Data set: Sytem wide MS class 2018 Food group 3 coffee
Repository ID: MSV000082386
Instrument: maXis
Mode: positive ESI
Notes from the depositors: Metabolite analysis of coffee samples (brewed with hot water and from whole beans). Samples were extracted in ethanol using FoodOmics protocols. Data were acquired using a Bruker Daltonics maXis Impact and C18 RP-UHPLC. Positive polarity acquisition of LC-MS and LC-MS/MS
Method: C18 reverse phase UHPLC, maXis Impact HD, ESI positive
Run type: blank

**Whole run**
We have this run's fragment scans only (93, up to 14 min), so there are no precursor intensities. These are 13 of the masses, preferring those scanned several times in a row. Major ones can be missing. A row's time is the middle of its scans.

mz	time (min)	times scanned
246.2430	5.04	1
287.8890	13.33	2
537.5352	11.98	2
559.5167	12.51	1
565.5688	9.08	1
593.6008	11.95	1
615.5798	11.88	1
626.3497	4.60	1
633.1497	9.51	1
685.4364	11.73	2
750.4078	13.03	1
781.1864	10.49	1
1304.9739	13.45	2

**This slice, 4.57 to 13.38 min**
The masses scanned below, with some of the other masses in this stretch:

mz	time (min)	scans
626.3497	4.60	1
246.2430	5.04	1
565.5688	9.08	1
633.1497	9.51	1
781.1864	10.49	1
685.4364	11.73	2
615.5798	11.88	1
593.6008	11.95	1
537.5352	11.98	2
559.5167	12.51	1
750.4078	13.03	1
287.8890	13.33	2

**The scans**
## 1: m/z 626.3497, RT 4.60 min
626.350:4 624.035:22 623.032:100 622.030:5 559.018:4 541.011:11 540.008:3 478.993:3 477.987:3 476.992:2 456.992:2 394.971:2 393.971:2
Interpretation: Ion formula probably C32H52NO11+. A better scan would help confirm this. Some main peaks are unassigned, so the spectrum may be mixed.

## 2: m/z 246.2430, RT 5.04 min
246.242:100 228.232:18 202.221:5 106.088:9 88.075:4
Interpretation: Ion formula C14H32NO2+; adduct and structure open. A better scan would help confirm this. Confidence 0.98.
Peak assignments:
  246.242 precursor
  228.232 C14H30NO+ loss of H2O

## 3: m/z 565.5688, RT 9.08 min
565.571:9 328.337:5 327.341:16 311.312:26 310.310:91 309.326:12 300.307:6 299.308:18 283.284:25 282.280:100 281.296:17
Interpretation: Ion formula probably C36H73N2O2+. The call may need more than this one scan.

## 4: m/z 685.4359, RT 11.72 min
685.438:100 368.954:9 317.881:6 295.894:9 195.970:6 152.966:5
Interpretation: Ion formula C42H63NaO4P+; adduct and structure open. This ion alone may not settle the call.

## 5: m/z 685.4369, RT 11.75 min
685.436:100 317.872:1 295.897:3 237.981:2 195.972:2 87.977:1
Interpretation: Ion formula C42H63NaO4P+; adduct and structure open. This ion alone may not settle the call.

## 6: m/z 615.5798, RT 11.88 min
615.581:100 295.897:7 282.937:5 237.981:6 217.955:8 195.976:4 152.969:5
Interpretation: Reads as inorganic or metal-containing ion. Confidence 0.80.

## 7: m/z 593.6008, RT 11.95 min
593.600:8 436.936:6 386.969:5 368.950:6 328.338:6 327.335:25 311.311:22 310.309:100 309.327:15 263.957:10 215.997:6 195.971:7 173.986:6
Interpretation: [M+H]+ of C38H76N2O2; a weak lead is CCCCCCCCCCCCCCCCCC(=O)NCCNC(=O)CCCCCCCCCCCCCCCCC or something close to it. A better scan would help confirm this. Confidence 0.58.
Peak assignments:
  593.600 precursor
  327.335 C20H43N2O+
  310.309 C20H40NO+
  309.327 C20H41N2+

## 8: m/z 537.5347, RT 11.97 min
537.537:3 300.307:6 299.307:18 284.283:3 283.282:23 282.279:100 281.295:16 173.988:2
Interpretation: [M+H]+ of C34H68N2O2; a weak lead is N-[2-(hexadecanoylamino)ethyl]hexadecanamide, CCCCCCCCCCCCCCCC(=O)NCCNC(=O)CCCCCCCCCCCCCCC or something close to it. Confidence 0.68. Likely class: Fatty Acyls.
Peak assignments:
  537.537 precursor
  299.307 C18H39N2O+
  282.279 C18H36NO+
  281.295 C18H37N2+

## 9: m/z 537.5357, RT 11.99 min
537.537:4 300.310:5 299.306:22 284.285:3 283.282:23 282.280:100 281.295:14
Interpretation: [M+H]+ of C34H68N2O2; a weak lead is N-[2-(hexadecanoylamino)ethyl]hexadecanamide, CCCCCCCCCCCCCCCC(=O)NCCNC(=O)CCCCCCCCCCCCCCC or something close to it. Confidence 0.68. Likely class: Fatty Acyls.
Peak assignments:
  537.537 precursor
  299.306 C18H39N2O+
  282.280 C18H36NO+
  281.295 C18H37N2+

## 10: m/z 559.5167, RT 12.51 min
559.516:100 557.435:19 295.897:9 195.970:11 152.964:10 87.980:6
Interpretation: Reads as inorganic or metal-containing ion. Confidence 0.80.

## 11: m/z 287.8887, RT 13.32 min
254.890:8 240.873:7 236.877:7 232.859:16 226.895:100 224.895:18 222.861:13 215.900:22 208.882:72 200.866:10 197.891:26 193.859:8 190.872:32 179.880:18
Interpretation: Reads as inorganic or metal-containing ion. Confidence 0.80.

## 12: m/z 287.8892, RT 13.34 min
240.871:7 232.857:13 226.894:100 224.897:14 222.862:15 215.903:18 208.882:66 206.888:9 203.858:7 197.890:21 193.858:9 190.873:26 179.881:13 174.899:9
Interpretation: Reads as inorganic or metal-containing ion. Confidence 0.80.

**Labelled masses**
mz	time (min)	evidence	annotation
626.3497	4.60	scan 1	tentatively C32H52NO11+ (the spectrum may be mixed)
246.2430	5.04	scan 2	probably C14H32NO2+
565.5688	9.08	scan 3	tentatively C36H73N2O2+
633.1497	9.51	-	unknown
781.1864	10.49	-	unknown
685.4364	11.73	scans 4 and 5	probably C42H63NaO4P+
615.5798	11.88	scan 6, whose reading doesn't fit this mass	unknown
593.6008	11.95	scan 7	tentatively CCCCCCCCCCCCCCCCCC(=O)NCCNC(=O)CCCCCCCCCCCCCCCCC or an isomer, C38H76N2O2 [M+H]+, usually a lab contaminant
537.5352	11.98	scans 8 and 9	tentatively N-[2-(hexadecanoylamino)ethyl]hexadecanamide or an isomer, C34H68N2O2 [M+H]+, usually a lab contaminant
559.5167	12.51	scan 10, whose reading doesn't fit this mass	unknown
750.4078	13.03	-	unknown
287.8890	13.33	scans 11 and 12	probably an inorganic or metal-containing ion